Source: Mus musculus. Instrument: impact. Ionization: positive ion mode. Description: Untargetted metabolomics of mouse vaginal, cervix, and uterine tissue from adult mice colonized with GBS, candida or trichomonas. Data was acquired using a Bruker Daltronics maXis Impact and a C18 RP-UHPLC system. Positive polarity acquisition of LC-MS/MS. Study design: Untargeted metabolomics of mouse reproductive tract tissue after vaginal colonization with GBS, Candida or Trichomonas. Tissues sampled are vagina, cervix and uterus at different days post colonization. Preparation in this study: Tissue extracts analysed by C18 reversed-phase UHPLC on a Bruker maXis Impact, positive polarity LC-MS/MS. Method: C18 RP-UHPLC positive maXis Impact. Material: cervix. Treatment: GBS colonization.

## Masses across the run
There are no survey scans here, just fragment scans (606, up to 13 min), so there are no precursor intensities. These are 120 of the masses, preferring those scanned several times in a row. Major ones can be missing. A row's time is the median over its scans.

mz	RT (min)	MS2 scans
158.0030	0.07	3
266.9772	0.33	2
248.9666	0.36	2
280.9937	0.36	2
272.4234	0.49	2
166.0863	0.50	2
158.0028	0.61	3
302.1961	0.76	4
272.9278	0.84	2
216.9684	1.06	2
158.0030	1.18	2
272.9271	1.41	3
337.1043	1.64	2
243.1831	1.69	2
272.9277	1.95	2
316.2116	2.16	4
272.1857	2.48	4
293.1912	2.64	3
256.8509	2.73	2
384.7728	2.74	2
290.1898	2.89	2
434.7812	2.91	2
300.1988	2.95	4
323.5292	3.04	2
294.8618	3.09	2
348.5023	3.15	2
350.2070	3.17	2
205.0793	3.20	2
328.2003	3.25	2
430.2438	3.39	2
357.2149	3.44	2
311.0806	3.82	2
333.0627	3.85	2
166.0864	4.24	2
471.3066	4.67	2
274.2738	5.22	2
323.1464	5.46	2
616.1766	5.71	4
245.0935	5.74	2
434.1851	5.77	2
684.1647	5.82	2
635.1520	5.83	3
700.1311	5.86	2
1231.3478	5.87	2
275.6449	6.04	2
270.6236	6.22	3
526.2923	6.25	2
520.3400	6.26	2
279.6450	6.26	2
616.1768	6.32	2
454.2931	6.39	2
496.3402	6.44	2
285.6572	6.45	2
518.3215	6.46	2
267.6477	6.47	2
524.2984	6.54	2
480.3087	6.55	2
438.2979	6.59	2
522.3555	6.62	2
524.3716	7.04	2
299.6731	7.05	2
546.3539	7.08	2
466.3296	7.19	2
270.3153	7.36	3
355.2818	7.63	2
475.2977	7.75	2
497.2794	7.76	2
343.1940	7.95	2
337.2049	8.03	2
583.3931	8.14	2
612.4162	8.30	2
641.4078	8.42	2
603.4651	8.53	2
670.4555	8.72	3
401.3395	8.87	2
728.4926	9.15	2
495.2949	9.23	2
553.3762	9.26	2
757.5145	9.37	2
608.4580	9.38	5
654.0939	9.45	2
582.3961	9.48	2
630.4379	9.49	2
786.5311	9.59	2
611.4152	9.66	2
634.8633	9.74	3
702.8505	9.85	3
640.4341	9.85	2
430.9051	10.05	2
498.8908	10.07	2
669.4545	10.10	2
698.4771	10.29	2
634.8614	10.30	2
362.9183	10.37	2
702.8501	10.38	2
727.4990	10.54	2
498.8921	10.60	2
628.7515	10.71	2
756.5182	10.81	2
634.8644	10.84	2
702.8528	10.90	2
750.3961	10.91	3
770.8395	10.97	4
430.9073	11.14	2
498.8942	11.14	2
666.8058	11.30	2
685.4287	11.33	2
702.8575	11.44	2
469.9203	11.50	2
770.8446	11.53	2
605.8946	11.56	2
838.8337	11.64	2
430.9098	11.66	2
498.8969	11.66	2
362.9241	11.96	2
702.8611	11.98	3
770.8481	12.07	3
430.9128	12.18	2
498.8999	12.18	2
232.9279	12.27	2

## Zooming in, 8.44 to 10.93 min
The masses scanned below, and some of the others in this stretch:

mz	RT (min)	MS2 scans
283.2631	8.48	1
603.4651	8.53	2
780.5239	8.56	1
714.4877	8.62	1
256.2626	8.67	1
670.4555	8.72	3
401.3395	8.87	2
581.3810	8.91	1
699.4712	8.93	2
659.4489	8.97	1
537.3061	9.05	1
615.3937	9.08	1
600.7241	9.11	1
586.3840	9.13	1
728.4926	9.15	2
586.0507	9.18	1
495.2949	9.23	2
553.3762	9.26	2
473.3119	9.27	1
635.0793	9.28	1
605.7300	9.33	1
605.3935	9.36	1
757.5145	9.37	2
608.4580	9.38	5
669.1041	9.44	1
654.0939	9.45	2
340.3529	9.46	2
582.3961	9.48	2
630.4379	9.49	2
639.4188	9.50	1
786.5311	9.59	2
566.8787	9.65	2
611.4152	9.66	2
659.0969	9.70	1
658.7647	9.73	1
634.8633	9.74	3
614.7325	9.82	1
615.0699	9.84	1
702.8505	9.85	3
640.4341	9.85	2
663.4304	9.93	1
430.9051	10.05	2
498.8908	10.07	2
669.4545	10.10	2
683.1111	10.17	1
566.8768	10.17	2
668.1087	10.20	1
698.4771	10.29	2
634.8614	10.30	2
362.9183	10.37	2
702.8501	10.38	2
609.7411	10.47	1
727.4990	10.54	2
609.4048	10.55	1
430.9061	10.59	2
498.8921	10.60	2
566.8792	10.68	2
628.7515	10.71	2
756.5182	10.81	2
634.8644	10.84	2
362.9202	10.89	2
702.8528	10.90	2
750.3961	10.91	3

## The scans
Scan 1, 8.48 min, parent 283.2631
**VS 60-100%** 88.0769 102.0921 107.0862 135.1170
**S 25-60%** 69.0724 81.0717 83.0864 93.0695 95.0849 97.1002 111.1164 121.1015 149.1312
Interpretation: Likely formula C18H34O2 ([M+H]+, ion C18H35O2+).
Peak formulas, by exact mass:
  135.1170: C10H15+
  121.1015: C9H13+
  111.1164: C8H15+
  107.0862: C8H11+
  97.1002: C7H13+
  95.0849: C7H11+
  93.0695: C7H9+
  83.0864: C6H11+

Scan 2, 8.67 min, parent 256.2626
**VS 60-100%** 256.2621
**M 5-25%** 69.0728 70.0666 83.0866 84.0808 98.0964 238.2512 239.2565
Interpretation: Ion formula C16H34NO+; adduct and structure open. This scan alone may not settle the call.

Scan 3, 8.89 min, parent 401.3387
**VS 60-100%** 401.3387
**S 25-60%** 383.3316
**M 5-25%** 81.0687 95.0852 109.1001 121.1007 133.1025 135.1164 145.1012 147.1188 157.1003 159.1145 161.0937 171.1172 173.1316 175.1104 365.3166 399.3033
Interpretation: Likely formula C27H44O2 ([M+H]+, ion C27H45O2+). Likely class: Steroids and steroid derivatives.
Peak formulas, by exact mass:
  401.3387: C27H45O2+ (precursor)
  383.3316: C27H43O+ (loss of H2O)
  173.1316: C13H17+
  171.1172: C13H15+
  157.1003: C12H13+
  145.1012: C11H13+
  135.1164: C10H15+
  133.1025: C10H13+
  121.1007: C9H13+
  95.0852: C7H11+
Ranked candidates for C27H44O2 [M+H]+:
  7-Oxocholesterol, CC(C)CCCC(C)C1CCC2C3C(=O)C=C4CC(O)CCC4(C)C3CCC12C (22%)
  alfacalcidol, C=C1C(=CC=C2CCCC3(C)C2CCC3C(C)CCCC(C)C)CC(O)CC1O (5%)
  CC(C)CCCC(C)C1CCC2C3C(=O)C=C4CCCC(O)C4(C)C3CCC12C (4%)
  CC(C)CCCC(C)C1CCC2C3C(O)CC4=CCC(=O)CC4(C)C3CCC12C (3%)
  CC(C)CCCC(C)C1CCC2C3CC(=O)C4=CC(O)CCC4(C)C3CCC12C (in silico) (3%)
  not listed (63%)

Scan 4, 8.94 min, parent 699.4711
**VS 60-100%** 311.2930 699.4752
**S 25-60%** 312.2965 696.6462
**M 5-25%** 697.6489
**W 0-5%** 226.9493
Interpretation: Ion formula probably C37H68N2O8P+.
Peak formulas, by exact mass:
  699.4752: C37H68N2O8P+ (precursor)
  311.2930: C20H39O2+

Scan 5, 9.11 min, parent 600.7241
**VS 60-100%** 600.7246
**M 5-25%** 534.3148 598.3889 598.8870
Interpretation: Likely inorganic or metal-containing ion. This scan alone may not settle the call.

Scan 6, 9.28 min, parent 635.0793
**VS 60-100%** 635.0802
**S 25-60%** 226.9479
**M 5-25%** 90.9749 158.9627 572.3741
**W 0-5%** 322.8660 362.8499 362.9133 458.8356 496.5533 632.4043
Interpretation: Likely inorganic or metal-containing ion.

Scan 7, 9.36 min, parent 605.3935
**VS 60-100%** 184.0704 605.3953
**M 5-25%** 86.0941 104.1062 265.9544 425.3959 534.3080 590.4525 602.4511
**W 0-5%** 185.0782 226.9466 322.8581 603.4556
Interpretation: Ion formula probably C30H58N2O8P+. This scan alone may not settle the call.

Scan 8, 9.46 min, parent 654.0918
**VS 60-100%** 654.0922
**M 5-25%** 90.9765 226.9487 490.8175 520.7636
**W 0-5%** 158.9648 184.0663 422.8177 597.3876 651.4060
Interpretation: Likely inorganic or metal-containing ion. This scan alone may not settle the call.

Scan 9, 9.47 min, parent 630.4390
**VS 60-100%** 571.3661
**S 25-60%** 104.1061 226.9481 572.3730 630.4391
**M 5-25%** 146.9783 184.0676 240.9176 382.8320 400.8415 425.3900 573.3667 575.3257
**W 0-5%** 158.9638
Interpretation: Losses from the precursor: C3H9N to 571.3661. Formula: undetermined. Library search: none.

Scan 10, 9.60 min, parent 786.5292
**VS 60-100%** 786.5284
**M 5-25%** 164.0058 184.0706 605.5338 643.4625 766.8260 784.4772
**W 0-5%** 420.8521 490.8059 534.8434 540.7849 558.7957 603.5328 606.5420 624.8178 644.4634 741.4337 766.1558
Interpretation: Ion formula probably C42H77NO10P+. This scan alone may not settle the call.

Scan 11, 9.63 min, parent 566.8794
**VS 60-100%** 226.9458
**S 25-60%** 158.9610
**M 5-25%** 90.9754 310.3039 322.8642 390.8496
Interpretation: Likely inorganic or metal-containing ion.

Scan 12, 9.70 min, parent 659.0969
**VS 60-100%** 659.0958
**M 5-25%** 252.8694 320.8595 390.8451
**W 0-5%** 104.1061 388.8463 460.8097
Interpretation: Likely inorganic or metal-containing ion. This scan alone may not settle the call.

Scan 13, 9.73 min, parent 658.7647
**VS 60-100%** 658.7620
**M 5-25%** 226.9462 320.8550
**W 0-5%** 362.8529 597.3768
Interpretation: Likely inorganic or metal-containing ion. This scan alone may not settle the call.

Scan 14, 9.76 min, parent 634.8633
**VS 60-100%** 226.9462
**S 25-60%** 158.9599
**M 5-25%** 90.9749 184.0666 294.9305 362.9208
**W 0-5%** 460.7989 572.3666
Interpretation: Likely inorganic or metal-containing ion.

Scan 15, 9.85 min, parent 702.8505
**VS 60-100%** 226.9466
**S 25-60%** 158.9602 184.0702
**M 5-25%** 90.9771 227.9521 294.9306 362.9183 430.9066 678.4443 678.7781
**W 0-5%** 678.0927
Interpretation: Likely salt cluster ion: C7H14O21P2Na9+.

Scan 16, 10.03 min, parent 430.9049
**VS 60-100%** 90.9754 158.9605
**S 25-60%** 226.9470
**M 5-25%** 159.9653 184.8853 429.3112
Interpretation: Likely inorganic or metal-containing ion.

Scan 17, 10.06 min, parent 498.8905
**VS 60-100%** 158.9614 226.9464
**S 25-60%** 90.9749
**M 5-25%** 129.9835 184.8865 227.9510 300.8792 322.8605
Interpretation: Likely inorganic or metal-containing ion.

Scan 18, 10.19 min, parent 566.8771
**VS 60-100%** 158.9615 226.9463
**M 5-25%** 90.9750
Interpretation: Likely inorganic or metal-containing ion.

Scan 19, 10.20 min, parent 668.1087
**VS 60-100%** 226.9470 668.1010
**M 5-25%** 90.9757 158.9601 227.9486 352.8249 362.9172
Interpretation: Likely inorganic or metal-containing ion.

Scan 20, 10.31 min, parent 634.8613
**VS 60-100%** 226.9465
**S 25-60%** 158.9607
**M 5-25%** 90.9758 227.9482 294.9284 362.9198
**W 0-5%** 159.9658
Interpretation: Likely inorganic or metal-containing ion.

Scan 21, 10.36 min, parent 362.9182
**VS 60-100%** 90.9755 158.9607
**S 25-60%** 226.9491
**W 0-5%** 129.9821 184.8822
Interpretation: Likely inorganic or metal-containing ion.

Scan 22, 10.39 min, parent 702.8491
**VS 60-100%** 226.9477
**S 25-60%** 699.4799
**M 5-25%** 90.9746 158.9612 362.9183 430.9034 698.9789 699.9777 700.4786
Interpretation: Likely salt cluster ion: C7H14O21P2Na9+.

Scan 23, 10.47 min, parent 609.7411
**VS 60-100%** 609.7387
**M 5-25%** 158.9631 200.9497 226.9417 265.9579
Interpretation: Likely inorganic or metal-containing ion. This scan alone may not settle the call.

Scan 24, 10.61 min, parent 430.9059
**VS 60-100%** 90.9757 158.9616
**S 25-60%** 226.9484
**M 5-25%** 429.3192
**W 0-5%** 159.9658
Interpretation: Likely inorganic or metal-containing ion.

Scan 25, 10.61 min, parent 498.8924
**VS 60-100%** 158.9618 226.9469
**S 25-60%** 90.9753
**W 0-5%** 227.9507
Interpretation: Likely inorganic or metal-containing ion.

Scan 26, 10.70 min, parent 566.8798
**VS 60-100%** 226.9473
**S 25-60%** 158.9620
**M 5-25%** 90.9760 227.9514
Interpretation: Likely inorganic or metal-containing ion.

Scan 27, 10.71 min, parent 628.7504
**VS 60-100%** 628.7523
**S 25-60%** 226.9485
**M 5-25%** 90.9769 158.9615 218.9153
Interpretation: Likely inorganic or metal-containing ion.

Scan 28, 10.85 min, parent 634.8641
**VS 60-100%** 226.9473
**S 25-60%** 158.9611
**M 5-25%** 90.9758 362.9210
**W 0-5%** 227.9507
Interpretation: Likely inorganic or metal-containing ion.

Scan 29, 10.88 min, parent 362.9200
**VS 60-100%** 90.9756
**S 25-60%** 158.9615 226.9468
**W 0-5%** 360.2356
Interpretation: Likely inorganic or metal-containing ion.

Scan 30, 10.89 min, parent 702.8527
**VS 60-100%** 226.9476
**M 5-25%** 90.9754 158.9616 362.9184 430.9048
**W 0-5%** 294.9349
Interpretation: Likely salt cluster ion: C7H14O21P2Na9+.

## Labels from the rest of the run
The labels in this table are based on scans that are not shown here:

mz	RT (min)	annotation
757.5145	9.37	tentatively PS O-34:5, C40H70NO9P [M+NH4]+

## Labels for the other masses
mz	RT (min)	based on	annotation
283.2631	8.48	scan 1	probably C18H34O2 [M+H]+
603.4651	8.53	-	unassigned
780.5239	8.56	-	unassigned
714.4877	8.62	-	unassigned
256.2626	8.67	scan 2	probably C16H34NO+
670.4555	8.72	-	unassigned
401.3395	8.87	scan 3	probably C27H44O2 [M+H]+
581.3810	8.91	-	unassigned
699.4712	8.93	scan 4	tentatively C37H68N2O8P+
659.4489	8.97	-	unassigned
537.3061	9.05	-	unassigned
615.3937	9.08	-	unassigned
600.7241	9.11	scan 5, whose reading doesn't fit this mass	unassigned
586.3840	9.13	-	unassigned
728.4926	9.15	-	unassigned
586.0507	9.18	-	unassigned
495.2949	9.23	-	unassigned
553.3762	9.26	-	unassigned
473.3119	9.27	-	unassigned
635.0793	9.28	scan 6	probably an inorganic or metal-containing ion
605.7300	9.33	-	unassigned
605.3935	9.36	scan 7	tentatively C30H58N2O8P+
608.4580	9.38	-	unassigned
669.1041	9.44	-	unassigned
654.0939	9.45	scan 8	probably an inorganic or metal-containing ion
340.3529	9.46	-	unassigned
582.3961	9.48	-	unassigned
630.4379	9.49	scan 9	unassigned
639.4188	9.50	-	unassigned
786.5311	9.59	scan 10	tentatively C42H77NO10P+
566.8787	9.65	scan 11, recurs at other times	probably an inorganic or metal-containing ion (perhaps background, or a peak's tail)
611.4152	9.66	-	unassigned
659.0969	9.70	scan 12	probably an inorganic or metal-containing ion
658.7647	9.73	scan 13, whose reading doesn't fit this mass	unassigned
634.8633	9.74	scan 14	probably an inorganic or metal-containing ion
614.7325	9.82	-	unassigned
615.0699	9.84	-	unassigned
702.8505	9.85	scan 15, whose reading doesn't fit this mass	unassigned
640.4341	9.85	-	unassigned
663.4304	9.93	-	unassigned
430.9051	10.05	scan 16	probably an inorganic or metal-containing ion
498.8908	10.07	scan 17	probably an inorganic or metal-containing ion
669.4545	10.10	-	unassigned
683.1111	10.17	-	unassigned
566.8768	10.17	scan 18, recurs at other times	probably an inorganic or metal-containing ion (perhaps background, or a peak's tail)
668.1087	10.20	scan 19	probably an inorganic or metal-containing ion
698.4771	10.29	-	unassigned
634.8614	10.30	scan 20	probably an inorganic or metal-containing ion
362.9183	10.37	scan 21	probably an inorganic or metal-containing ion
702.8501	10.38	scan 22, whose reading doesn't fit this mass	unassigned
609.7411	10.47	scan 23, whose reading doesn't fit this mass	unassigned
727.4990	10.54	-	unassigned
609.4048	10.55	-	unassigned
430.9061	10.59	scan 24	probably an inorganic or metal-containing ion
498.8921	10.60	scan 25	probably an inorganic or metal-containing ion
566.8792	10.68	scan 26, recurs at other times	probably an inorganic or metal-containing ion (perhaps background, or a peak's tail)
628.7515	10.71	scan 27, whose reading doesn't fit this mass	unassigned
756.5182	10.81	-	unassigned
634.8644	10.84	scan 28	probably an inorganic or metal-containing ion
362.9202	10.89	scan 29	probably an inorganic or metal-containing ion
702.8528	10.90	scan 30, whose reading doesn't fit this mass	unassigned
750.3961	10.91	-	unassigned